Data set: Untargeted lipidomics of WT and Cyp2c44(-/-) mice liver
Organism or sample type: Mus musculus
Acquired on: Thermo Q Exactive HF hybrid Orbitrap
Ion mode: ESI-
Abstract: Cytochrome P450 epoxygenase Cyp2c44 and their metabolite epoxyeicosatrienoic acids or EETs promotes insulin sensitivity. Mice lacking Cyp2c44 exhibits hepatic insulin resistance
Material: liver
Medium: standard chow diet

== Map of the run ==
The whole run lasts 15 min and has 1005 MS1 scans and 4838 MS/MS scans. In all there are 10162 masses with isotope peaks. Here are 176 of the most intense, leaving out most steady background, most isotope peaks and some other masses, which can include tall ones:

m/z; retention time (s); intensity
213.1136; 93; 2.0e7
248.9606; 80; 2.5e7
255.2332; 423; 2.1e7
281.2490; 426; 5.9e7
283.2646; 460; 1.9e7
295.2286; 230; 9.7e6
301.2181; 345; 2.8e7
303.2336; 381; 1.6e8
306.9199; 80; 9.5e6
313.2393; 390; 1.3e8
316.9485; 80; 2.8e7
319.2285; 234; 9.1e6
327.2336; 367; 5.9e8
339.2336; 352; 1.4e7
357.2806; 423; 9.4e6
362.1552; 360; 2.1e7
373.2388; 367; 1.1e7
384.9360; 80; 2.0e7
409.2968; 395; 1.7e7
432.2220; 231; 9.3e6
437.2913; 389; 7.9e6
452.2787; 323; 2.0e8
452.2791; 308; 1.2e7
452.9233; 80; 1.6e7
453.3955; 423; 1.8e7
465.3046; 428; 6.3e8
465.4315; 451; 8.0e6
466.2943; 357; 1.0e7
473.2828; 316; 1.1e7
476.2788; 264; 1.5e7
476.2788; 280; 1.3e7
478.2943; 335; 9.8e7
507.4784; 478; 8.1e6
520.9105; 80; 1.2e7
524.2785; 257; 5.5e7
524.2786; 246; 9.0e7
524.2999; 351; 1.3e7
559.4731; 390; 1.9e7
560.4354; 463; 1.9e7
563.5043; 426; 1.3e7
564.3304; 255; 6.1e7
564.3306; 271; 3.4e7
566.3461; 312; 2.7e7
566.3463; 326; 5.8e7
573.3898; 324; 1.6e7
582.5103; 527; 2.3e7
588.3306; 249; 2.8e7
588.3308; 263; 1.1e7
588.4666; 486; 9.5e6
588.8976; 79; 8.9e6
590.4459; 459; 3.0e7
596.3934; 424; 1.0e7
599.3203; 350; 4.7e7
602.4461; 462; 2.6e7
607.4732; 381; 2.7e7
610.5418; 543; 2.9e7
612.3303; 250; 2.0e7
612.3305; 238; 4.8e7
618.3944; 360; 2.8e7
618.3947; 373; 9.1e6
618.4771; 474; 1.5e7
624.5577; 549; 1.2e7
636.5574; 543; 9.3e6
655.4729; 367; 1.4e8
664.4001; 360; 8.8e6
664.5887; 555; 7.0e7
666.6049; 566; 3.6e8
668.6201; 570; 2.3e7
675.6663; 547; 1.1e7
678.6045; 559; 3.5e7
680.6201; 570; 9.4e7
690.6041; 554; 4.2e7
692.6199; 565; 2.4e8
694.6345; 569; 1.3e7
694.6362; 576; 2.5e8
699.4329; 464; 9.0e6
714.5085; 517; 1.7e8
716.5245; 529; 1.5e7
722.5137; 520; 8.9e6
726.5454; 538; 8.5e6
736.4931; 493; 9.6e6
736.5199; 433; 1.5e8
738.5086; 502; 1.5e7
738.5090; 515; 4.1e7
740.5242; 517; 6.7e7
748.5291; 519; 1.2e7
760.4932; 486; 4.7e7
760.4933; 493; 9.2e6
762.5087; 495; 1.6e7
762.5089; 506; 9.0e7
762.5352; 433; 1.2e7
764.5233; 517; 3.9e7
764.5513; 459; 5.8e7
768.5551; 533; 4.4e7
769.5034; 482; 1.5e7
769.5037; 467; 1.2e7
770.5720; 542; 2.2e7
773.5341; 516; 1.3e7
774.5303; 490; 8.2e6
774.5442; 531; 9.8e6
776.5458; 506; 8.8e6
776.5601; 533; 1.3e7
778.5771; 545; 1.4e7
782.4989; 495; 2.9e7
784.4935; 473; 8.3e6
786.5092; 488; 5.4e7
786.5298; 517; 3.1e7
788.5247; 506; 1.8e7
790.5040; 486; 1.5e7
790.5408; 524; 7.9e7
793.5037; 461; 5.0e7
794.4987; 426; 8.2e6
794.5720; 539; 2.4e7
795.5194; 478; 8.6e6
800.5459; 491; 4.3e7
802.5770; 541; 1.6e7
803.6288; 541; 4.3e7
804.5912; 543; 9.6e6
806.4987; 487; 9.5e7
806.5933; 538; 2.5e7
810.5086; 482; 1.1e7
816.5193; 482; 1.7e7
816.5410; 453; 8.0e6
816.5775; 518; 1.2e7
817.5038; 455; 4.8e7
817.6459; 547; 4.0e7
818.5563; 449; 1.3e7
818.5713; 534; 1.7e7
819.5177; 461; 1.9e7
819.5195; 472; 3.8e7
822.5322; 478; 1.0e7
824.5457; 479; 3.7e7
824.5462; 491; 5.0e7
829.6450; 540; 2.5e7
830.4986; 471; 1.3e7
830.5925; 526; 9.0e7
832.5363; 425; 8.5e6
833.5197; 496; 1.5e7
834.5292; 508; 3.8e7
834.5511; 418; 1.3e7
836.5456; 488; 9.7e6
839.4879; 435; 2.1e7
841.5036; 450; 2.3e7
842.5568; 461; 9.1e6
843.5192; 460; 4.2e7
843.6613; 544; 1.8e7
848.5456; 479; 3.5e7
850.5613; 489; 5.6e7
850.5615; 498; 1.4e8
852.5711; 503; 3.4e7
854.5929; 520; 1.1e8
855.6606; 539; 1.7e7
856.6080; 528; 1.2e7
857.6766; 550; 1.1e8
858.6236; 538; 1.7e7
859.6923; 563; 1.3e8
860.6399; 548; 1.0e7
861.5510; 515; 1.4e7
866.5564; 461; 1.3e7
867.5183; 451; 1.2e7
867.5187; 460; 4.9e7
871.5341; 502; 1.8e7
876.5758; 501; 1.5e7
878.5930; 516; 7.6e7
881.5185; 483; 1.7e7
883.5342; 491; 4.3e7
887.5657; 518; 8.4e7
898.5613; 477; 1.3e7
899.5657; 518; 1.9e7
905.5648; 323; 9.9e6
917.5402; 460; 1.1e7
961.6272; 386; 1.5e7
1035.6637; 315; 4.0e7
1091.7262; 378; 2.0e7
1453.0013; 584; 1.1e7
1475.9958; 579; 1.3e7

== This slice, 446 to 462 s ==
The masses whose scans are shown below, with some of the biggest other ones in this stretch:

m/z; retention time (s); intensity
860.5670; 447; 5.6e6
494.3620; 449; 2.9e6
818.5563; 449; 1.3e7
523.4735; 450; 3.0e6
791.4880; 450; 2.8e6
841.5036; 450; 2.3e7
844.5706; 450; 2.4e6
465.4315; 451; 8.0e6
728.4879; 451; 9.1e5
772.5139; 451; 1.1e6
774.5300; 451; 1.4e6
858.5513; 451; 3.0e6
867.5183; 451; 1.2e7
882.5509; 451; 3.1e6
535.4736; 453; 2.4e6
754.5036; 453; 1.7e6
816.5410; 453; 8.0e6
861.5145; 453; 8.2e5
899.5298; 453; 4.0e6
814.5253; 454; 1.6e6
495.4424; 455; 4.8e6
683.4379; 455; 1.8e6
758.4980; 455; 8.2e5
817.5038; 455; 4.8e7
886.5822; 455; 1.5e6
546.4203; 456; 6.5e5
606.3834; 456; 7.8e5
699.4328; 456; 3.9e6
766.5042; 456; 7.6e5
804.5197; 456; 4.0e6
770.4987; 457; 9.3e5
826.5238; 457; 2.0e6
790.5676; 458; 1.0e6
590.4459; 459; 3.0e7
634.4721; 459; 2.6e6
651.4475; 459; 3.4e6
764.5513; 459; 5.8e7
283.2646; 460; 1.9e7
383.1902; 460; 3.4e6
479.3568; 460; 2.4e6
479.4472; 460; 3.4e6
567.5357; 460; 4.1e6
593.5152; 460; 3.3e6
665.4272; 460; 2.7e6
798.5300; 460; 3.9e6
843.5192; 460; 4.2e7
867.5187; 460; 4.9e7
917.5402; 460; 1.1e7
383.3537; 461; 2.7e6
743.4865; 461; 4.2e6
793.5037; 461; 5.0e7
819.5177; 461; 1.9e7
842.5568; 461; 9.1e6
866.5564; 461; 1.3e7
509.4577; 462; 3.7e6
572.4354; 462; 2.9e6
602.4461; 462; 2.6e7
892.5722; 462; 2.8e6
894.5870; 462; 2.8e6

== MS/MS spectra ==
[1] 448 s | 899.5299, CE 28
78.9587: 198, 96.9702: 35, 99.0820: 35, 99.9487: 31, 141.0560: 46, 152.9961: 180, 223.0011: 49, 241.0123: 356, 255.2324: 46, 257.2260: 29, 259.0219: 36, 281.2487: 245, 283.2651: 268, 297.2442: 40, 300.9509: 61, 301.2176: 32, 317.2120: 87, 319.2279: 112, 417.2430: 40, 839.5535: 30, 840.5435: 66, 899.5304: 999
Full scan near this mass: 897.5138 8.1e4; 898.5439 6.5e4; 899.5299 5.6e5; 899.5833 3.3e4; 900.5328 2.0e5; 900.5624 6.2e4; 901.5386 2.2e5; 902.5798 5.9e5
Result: Ion C47H80O14P-, likely [M-H]- of C47H81O14P; structure open.
Peak assignments: 899.5304: C47H80O14P- precursor | 319.2279: C20H31O3- | 317.2120: C20H29O3- | 301.2176: C20H29O2- | 297.2442: C18H33O3- | 283.2651: C18H35O2- | 281.2487: C18H33O2- | 259.0219: C6H12O9P- | 255.2324: C16H31O2- | 241.0123: C6H10O8P- | 223.0011: C6H8O7P- | 152.9961: C3H6O5P- | 141.0560: C7H9O3- | 99.0820: C6H11O- | 96.9702: H2O4P- | 78.9587: O3P-

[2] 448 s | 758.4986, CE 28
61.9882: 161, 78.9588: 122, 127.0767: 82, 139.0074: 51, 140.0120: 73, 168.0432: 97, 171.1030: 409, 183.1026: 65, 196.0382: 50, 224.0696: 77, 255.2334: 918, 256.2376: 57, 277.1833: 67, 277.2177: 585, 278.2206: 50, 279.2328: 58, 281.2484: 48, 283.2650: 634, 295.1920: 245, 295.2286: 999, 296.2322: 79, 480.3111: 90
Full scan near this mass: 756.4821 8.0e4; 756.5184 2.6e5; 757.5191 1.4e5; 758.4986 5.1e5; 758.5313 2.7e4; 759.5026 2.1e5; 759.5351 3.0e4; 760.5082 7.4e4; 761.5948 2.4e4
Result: Ion formula probably C40H73NO10P-.
Peak assignments: 480.3111: C23H47NO7P- | 295.2286: C18H31O3- | 295.1920: C17H27O4- | 283.2650: C18H35O2- | 281.2484: C18H33O2- | 279.2328: C18H31O2- | 277.2177: C18H29O2- | 255.2334: C16H31O2- | 224.0696: C7H15NO5P- | 196.0382: C5H11NO5P- | 183.1026: C10H15O3- | 171.1030: C9H15O3- | 168.0432: C4H11NO4P- | 140.0120: C2H7NO4P- | 127.0767: C7H11O2- | 78.9588: O3P-

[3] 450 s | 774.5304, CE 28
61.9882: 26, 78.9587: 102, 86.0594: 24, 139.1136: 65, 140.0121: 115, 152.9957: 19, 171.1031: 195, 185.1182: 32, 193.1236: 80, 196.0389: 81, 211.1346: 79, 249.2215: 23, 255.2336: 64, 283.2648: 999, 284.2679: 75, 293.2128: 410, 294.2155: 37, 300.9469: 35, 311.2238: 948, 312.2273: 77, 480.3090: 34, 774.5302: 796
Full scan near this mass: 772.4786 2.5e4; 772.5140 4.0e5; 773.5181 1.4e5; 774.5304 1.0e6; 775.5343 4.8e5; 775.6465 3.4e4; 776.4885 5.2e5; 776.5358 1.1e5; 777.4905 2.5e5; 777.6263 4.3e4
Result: The ion is C41H77NO10P-.
Peak assignments: 774.5302: C41H77NO10P- precursor | 311.2238: C18H31O4- | 293.2128: C18H29O3- | 283.2648: C18H35O2- | 255.2336: C16H31O2- | 211.1346: C12H19O3- | 196.0389: C5H11NO5P- | 193.1236: C12H17O2- | 171.1031: C9H15O3- | 140.0121: C2H7NO4P- | 139.1136: C9H15O- | 78.9587: O3P-

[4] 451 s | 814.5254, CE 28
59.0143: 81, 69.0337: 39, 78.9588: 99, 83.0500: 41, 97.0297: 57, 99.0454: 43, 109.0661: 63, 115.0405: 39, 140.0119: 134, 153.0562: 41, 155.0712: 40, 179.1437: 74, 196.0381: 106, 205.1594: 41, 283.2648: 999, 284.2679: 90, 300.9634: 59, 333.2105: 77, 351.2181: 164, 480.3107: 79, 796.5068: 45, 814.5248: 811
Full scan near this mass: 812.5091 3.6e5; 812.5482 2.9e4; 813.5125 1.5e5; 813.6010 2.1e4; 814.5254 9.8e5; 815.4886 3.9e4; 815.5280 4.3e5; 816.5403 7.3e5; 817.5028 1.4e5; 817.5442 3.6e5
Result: Ion C43H77NO11P-, likely [M-H]- of C43H78NO11P; structure open.
Peak assignments: 814.5248: C43H77NO11P- precursor | 480.3107: C23H47NO7P- | 351.2181: C20H31O5- | 283.2648: C18H35O2- | 205.1594: C14H21O- | 196.0381: C5H11NO5P- | 179.1437: C12H19O- | 153.0562: C8H9O3- | 140.0119: C2H7NO4P- | 109.0661: C7H9O- | 99.0454: C5H7O2- | 97.0297: C5H5O2- | 83.0500: C5H7O- | 78.9588: O3P- | 59.0143: C2H3O2-

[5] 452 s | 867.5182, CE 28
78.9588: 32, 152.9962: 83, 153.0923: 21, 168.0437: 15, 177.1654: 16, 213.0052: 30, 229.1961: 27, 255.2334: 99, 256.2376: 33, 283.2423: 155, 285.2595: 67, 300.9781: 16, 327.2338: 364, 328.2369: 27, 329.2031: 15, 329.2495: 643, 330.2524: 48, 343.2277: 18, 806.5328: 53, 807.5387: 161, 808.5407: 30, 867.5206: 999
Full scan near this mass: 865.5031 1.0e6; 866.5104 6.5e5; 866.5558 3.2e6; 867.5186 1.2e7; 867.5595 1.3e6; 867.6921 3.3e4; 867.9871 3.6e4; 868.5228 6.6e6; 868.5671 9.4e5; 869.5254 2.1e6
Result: The fragments point to phosphatidylglycerol (or its isomer BMP): PG 22:5_22:6, C50H77O10P, [M-H]-.
Peak assignments: 867.5206: C50H76O10P- precursor | 329.2495: C22H33O2- | 327.2338: C22H31O2- | 285.2595: C21H33- | 255.2334: C16H31O2- | 229.1961: C17H25- | 213.0052: C8H5O7- | 152.9962: C3H6O5P- | 78.9588: O3P-

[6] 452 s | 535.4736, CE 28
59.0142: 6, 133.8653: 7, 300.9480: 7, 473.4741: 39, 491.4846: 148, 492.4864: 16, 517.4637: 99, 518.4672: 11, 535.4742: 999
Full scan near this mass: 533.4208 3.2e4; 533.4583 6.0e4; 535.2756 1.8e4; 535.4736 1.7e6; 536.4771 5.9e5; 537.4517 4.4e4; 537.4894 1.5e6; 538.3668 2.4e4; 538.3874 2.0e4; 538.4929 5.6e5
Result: The ion is C34H63O4-. Likely class: Fatty Acyls.
Peak assignments: 535.4742: C34H63O4- precursor | 517.4637: C34H61O3- (H2O lost) | 491.4846: C33H63O2- (CO2 lost) | 473.4741: C33H61O- (CH2O3 lost)

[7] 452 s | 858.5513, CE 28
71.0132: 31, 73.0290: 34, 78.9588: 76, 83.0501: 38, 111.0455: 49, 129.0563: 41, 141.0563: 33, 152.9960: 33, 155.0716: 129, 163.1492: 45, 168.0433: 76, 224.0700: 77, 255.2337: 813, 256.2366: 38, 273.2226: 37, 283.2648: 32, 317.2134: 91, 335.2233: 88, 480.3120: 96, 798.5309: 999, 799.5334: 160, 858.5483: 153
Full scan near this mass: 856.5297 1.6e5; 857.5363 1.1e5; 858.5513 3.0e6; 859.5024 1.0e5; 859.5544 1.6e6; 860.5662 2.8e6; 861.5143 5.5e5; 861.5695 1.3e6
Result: Probably PC 36:4;O2, C44H80NO10P, as [M+HCOO]-.
Peak assignments: 858.5483: C45H81NO12P- precursor | 798.5309: C43H77NO10P- (C2H4O2 lost) | 480.3120: C23H47NO7P- | 335.2233: C20H31O4- | 317.2134: C20H29O3- | 255.2337: C16H31O2- | 224.0700: C7H15NO5P- | 168.0433: C4H11NO4P- | 163.1492: C12H19- | 155.0716: C8H11O3- | 129.0563: C6H9O3- | 111.0455: C6H7O2- | 78.9588: O3P-

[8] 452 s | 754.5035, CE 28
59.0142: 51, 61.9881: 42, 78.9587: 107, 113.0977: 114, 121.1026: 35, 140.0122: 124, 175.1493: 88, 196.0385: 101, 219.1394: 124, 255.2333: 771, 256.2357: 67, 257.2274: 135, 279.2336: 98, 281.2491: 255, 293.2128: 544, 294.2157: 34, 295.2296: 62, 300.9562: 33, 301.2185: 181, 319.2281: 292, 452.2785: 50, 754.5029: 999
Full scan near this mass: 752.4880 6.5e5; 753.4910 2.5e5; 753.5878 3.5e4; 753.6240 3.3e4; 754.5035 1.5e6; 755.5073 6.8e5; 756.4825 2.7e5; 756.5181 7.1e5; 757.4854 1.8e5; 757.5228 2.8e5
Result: Ion C41H73NO9P-, likely [M-H]- of C41H74NO9P; structure open.
Peak assignments: 754.5029: C41H73NO9P- precursor | 452.2785: C21H43NO7P- | 319.2281: C20H31O3- | 301.2185: C20H29O2- | 293.2128: C18H29O3- | 281.2491: C18H33O2- | 279.2336: C18H31O2- | 257.2274: C19H29- | 255.2333: C16H31O2- | 219.1394: C14H19O2- | 196.0385: C5H11NO5P- | 175.1493: C13H19- | 140.0122: C2H7NO4P- | 121.1026: C9H13- | 113.0977: C7H13O- | 78.9587: O3P- | 59.0142: C2H3O2-

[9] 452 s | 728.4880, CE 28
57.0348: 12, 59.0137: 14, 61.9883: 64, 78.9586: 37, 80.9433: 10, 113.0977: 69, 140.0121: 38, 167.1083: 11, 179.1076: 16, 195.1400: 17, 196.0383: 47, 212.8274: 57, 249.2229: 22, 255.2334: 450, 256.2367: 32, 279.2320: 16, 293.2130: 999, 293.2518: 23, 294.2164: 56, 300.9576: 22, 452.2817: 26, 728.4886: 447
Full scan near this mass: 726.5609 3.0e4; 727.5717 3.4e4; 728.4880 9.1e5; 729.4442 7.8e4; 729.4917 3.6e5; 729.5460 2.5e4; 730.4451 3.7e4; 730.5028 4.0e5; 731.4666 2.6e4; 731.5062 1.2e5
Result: Lipid PE 34:3;O (C39H72NO9P, [M-H]-); chains and positions are not fixed.
Peak assignments: 728.4886: C39H71NO9P- precursor | 293.2130: C18H29O3- | 255.2334: C16H31O2- | 196.0383: C5H11NO5P- | 113.0977: C7H13O-

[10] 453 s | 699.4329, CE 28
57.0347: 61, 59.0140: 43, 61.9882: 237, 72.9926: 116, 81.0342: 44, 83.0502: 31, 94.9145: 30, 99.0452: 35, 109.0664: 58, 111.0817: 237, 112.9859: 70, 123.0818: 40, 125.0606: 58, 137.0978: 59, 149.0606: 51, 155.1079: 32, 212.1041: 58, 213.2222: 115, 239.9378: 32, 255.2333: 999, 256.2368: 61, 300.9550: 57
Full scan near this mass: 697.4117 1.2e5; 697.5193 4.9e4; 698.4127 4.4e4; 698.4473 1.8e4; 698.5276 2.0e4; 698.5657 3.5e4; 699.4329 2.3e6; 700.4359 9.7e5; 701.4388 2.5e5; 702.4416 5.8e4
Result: Low-mass fragments fit 137.0978 C9H13O-, 125.0606 C7H9O2-, 111.0817 C7H11O-, 109.0664 C7H9O-, 72.9926 C2HO3-, 57.0347 C3H5O-.

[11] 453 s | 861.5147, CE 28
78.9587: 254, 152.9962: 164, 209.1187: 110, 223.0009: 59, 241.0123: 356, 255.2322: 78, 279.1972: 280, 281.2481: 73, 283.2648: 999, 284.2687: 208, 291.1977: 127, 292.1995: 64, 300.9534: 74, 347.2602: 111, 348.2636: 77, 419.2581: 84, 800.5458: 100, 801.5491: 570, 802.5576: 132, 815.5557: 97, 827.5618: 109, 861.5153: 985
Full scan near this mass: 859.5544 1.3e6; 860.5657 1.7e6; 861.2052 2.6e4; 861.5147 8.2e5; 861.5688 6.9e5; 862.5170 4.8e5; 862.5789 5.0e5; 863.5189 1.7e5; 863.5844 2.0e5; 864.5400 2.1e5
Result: A weak lead: LPI 34:4, C43H77O12P, [M+HCOO]-.
Peak assignments: 861.5153: C44H78O14P- precursor | 419.2581: C21H40O6P- | 347.2602: C22H35O3- | 291.1977: C18H27O3- | 283.2648: C18H35O2- | 281.2481: C18H33O2- | 279.1972: C17H27O3- | 241.0123: C6H10O8P- | 223.0009: C6H8O7P- | 209.1187: C12H17O3- | 152.9962: C3H6O5P- | 78.9587: O3P-

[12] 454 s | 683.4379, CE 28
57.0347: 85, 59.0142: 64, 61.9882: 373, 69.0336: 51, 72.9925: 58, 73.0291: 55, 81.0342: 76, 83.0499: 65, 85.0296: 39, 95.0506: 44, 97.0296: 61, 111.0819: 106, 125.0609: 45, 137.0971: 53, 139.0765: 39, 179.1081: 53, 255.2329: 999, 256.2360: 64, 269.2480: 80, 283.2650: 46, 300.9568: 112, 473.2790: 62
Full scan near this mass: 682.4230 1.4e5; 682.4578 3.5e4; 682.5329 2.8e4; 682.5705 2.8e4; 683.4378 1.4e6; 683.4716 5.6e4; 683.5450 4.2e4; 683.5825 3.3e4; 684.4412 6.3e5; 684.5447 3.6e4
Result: Low-mass fragments fit 137.0971 C9H13O-, 111.0819 C7H11O-, 97.0296 C5H5O2-, 73.0291 C3H5O2-, 59.0142 C2H3O2-, 57.0347 C3H5O-.

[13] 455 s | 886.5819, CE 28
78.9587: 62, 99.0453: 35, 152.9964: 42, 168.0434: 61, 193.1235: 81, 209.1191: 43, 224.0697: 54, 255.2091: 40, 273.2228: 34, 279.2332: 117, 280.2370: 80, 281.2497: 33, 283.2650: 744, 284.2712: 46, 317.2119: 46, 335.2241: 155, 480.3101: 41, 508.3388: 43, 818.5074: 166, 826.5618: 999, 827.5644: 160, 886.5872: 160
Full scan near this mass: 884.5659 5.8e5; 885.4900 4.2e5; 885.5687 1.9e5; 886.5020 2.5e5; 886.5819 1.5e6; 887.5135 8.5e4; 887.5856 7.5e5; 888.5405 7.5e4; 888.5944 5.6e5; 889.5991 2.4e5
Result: Probably PC 38:4;O2, C46H84NO10P, as [M+HCOO]-.
Peak assignments: 886.5872: C47H85NO12P- precursor | 826.5618: C45H81NO10P- (C2H4O2 lost) | 480.3101: C23H47NO7P- | 335.2241: C20H31O4- | 317.2119: C20H29O3- | 283.2650: C18H35O2- | 279.2332: C18H31O2- | 224.0697: C7H15NO5P- | 209.1191: C12H17O3- | 193.1235: C12H17O2- | 168.0434: C4H11NO4P- | 152.9964: C3H6O5P- | 78.9587: O3P-

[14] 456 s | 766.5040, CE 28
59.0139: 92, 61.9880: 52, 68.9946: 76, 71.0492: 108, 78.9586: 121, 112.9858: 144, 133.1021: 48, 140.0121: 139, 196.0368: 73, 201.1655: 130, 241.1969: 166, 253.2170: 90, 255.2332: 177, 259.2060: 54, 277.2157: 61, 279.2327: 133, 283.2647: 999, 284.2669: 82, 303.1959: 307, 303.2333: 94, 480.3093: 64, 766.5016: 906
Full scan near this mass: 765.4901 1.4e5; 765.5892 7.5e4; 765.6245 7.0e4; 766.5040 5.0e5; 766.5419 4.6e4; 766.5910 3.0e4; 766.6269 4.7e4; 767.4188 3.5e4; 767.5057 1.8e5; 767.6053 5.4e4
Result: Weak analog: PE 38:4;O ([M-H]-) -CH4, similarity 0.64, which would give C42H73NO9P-. Low-mass fragments fit 59.0139 C2H3O2-.

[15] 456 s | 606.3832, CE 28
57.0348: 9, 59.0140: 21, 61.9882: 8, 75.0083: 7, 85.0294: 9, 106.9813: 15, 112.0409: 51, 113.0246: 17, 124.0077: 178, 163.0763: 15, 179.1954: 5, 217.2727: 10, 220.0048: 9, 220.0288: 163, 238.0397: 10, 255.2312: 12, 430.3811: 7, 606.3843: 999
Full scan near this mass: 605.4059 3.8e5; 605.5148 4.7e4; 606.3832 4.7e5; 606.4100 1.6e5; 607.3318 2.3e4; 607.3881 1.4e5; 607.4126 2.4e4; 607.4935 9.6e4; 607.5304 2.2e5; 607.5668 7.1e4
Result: Low-mass fragments fit 113.0246 C5H5O3-, 112.0409 C5H6NO2-, 59.0140 C2H3O2-.

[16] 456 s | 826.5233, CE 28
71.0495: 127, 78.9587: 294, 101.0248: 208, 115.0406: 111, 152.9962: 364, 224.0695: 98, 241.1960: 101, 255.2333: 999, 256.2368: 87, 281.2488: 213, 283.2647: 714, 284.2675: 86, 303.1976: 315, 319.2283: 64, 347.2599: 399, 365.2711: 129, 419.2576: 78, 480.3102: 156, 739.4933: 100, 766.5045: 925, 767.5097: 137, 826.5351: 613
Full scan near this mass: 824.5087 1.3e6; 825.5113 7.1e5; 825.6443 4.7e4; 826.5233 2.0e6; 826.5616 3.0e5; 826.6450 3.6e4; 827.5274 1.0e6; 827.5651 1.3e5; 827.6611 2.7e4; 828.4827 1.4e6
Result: Ion formula probably C44H77NO11P-.
Peak assignments: 826.5351: C44H77NO11P- precursor | 766.5045: C42H73NO9P- (C2H4O2 lost) | 739.4933: C41H72O9P- (C3H5NO2 lost) | 480.3102: C23H47NO7P- | 419.2576: C21H40O6P- | 365.2711: C22H37O4- | 347.2599: C22H35O3- | 319.2283: C20H31O3- | 303.1976: C19H27O3- | 283.2647: C18H35O2- | 281.2488: C18H33O2- | 255.2333: C16H31O2- | 241.1960: C18H25- | 224.0695: C7H15NO5P- | 152.9962: C3H6O5P- | 115.0406: C5H7O3- | 101.0248: C4H5O3- | 78.9587: O3P- | 71.0495: C4H7O-

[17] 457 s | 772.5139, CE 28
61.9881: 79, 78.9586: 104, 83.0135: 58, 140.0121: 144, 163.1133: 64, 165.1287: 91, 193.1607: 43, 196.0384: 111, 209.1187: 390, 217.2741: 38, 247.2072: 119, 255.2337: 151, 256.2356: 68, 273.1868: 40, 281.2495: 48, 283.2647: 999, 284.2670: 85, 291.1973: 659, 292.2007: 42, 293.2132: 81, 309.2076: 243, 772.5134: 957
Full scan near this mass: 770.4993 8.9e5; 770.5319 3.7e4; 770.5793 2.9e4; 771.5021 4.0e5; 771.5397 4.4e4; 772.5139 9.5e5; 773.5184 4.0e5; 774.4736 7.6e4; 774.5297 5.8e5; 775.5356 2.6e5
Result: Ion formula probably C41H75NO10P-.
Peak assignments: 772.5134: C41H75NO10P- precursor | 309.2076: C18H29O4- | 293.2132: C18H29O3- | 291.1973: C18H27O3- | 283.2647: C18H35O2- | 281.2495: C18H33O2- | 273.1868: C18H25O2- | 255.2337: C16H31O2- | 247.2072: C17H27O- | 209.1187: C12H17O3- | 196.0384: C5H11NO5P- | 193.1607: C13H21O- | 165.1287: C11H17O- | 163.1133: C11H15O- | 140.0121: C2H7NO4P- | 83.0135: C4H3O2- | 78.9586: O3P-

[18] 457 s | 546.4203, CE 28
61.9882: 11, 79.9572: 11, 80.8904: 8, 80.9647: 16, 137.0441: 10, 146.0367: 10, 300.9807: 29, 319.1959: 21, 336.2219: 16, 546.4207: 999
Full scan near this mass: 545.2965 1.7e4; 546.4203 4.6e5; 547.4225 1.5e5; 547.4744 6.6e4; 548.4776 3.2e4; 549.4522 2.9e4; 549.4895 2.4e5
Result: Ion formula probably C30H60NO5S-.
Peak assignments: 546.4207: C30H60NO5S- precursor | 336.2219: C16H34NO4S- | 319.1959: C16H31O4S- | 146.0367: C9H6O2-• | 137.0441: C8H9S- | 80.9647: HO3S-

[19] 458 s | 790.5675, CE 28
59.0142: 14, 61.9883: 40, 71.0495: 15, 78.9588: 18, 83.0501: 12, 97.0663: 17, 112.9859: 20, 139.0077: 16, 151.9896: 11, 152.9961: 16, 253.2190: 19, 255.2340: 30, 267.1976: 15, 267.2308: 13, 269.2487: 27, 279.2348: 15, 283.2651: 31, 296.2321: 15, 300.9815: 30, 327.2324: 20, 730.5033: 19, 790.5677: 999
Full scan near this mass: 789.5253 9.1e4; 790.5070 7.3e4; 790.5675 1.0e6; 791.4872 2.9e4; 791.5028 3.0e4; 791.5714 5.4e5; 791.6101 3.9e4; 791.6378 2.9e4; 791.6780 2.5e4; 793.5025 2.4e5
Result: Low-mass fragments fit 97.0663 C6H9O-, 83.0501 C5H7O-, 59.0142 C2H3O2-.

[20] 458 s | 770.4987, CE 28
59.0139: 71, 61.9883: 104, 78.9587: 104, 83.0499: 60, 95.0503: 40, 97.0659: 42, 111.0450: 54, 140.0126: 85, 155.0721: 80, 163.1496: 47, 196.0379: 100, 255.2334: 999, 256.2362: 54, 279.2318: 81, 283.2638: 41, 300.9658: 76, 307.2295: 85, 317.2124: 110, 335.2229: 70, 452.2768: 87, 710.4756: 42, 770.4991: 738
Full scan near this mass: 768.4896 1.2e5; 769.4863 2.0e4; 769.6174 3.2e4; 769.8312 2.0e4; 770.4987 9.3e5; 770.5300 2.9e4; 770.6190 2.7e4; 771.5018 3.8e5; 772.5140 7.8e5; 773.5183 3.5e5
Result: Ion formula probably C41H73NO10P-. Likely class: Glycerophospholipids.
Peak assignments: 770.4991: C41H73NO10P- precursor | 710.4756: C39H69NO8P- (C2H4O2 lost) | 335.2229: C20H31O4- | 317.2124: C20H29O3- | 307.2295: C19H31O3- | 283.2638: C18H35O2- | 255.2334: C16H31O2- | 196.0379: C5H11NO5P- | 163.1496: C12H19- | 155.0721: C8H11O3- | 140.0126: C2H7NO4P- | 111.0450: C6H7O2- | 97.0659: C6H9O- | 83.0499: C5H7O- | 78.9587: O3P- | 59.0139: C2H3O2-

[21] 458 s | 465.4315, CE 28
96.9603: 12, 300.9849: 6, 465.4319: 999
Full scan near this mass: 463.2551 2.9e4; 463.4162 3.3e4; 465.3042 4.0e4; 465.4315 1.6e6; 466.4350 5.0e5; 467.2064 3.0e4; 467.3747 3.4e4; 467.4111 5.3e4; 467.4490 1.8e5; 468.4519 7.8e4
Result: Ion formula probably C30H57O3-. Possibly formed in the source.

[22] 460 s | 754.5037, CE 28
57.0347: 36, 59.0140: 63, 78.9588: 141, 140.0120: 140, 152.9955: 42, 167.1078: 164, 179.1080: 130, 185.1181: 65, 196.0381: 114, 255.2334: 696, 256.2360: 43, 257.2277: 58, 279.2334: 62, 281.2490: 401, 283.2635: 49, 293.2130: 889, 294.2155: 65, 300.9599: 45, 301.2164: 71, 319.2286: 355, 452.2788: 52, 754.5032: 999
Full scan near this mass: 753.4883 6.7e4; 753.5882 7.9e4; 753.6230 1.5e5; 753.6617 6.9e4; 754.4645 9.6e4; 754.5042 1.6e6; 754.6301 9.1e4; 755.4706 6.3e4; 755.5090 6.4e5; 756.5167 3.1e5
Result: Ion C41H73NO9P-, likely [M-H]- of C41H74NO9P; structure open.
Peak assignments: 754.5032: C41H73NO9P- precursor | 452.2788: C21H43NO7P- | 319.2286: C20H31O3- | 293.2130: C18H29O3- | 281.2490: C18H33O2- | 279.2334: C18H31O2- | 257.2277: C19H29- | 255.2334: C16H31O2- | 196.0381: C5H11NO5P- | 185.1181: C10H17O3- | 179.1080: C11H15O2- | 167.1078: C10H15O2- | 152.9955: C3H6O5P- | 140.0120: C2H7NO4P- | 78.9588: O3P- | 59.0140: C2H3O2- | 57.0347: C3H5O-

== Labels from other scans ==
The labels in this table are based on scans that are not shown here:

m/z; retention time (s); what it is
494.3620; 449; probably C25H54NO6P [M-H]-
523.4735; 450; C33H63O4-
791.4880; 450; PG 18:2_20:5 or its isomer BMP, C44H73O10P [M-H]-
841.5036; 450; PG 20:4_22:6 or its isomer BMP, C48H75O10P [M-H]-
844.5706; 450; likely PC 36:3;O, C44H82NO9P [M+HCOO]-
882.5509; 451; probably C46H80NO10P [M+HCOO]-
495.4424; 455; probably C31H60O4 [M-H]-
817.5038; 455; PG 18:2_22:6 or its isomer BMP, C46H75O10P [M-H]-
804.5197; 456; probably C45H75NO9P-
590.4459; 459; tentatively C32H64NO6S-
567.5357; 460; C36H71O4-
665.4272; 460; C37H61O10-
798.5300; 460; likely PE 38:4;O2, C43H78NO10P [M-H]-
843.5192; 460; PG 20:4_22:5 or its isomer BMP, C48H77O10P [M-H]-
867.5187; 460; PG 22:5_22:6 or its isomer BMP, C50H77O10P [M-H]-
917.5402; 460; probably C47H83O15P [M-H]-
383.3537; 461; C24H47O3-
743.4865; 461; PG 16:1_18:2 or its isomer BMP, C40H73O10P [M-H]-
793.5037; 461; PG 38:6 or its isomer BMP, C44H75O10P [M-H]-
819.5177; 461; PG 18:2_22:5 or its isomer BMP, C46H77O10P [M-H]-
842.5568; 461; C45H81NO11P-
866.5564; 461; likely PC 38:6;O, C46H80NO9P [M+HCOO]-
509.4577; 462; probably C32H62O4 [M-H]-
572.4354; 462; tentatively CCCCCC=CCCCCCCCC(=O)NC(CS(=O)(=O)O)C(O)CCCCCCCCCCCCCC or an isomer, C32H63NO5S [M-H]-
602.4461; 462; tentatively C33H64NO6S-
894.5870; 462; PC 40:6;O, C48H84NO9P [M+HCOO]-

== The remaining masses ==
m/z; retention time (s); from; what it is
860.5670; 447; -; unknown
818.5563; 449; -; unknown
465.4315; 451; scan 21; tentatively C30H57O3-
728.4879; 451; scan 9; PE 34:3;O, C39H72NO9P [M-H]-
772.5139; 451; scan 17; tentatively C41H75NO10P-
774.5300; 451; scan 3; C41H77NO10P-
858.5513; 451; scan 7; likely PC 36:4;O2, C44H80NO10P [M+HCOO]-
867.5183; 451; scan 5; PG 22:5_22:6 or its isomer BMP, C50H77O10P [M-H]-
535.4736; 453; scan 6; C34H63O4-
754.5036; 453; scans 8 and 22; probably C41H74NO9P [M-H]-
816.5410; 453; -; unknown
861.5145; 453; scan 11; tentatively LPI 34:4, C43H77O12P [M+HCOO]-
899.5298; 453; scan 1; probably C47H81O14P [M-H]-
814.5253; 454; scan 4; probably C43H78NO11P [M-H]-
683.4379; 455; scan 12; unknown
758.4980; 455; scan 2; tentatively C40H73NO10P-
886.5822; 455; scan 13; likely PC 38:4;O2, C46H84NO10P [M+HCOO]-
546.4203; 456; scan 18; tentatively C30H60NO5S-
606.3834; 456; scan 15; unknown
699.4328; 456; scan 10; unknown
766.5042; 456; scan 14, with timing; probably an in-source fragment of the molecule that gives 826.5238 (tentatively C44H77NO11P-)
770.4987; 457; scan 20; tentatively C41H73NO10P-
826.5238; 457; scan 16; tentatively C44H77NO11P-
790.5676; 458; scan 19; unknown
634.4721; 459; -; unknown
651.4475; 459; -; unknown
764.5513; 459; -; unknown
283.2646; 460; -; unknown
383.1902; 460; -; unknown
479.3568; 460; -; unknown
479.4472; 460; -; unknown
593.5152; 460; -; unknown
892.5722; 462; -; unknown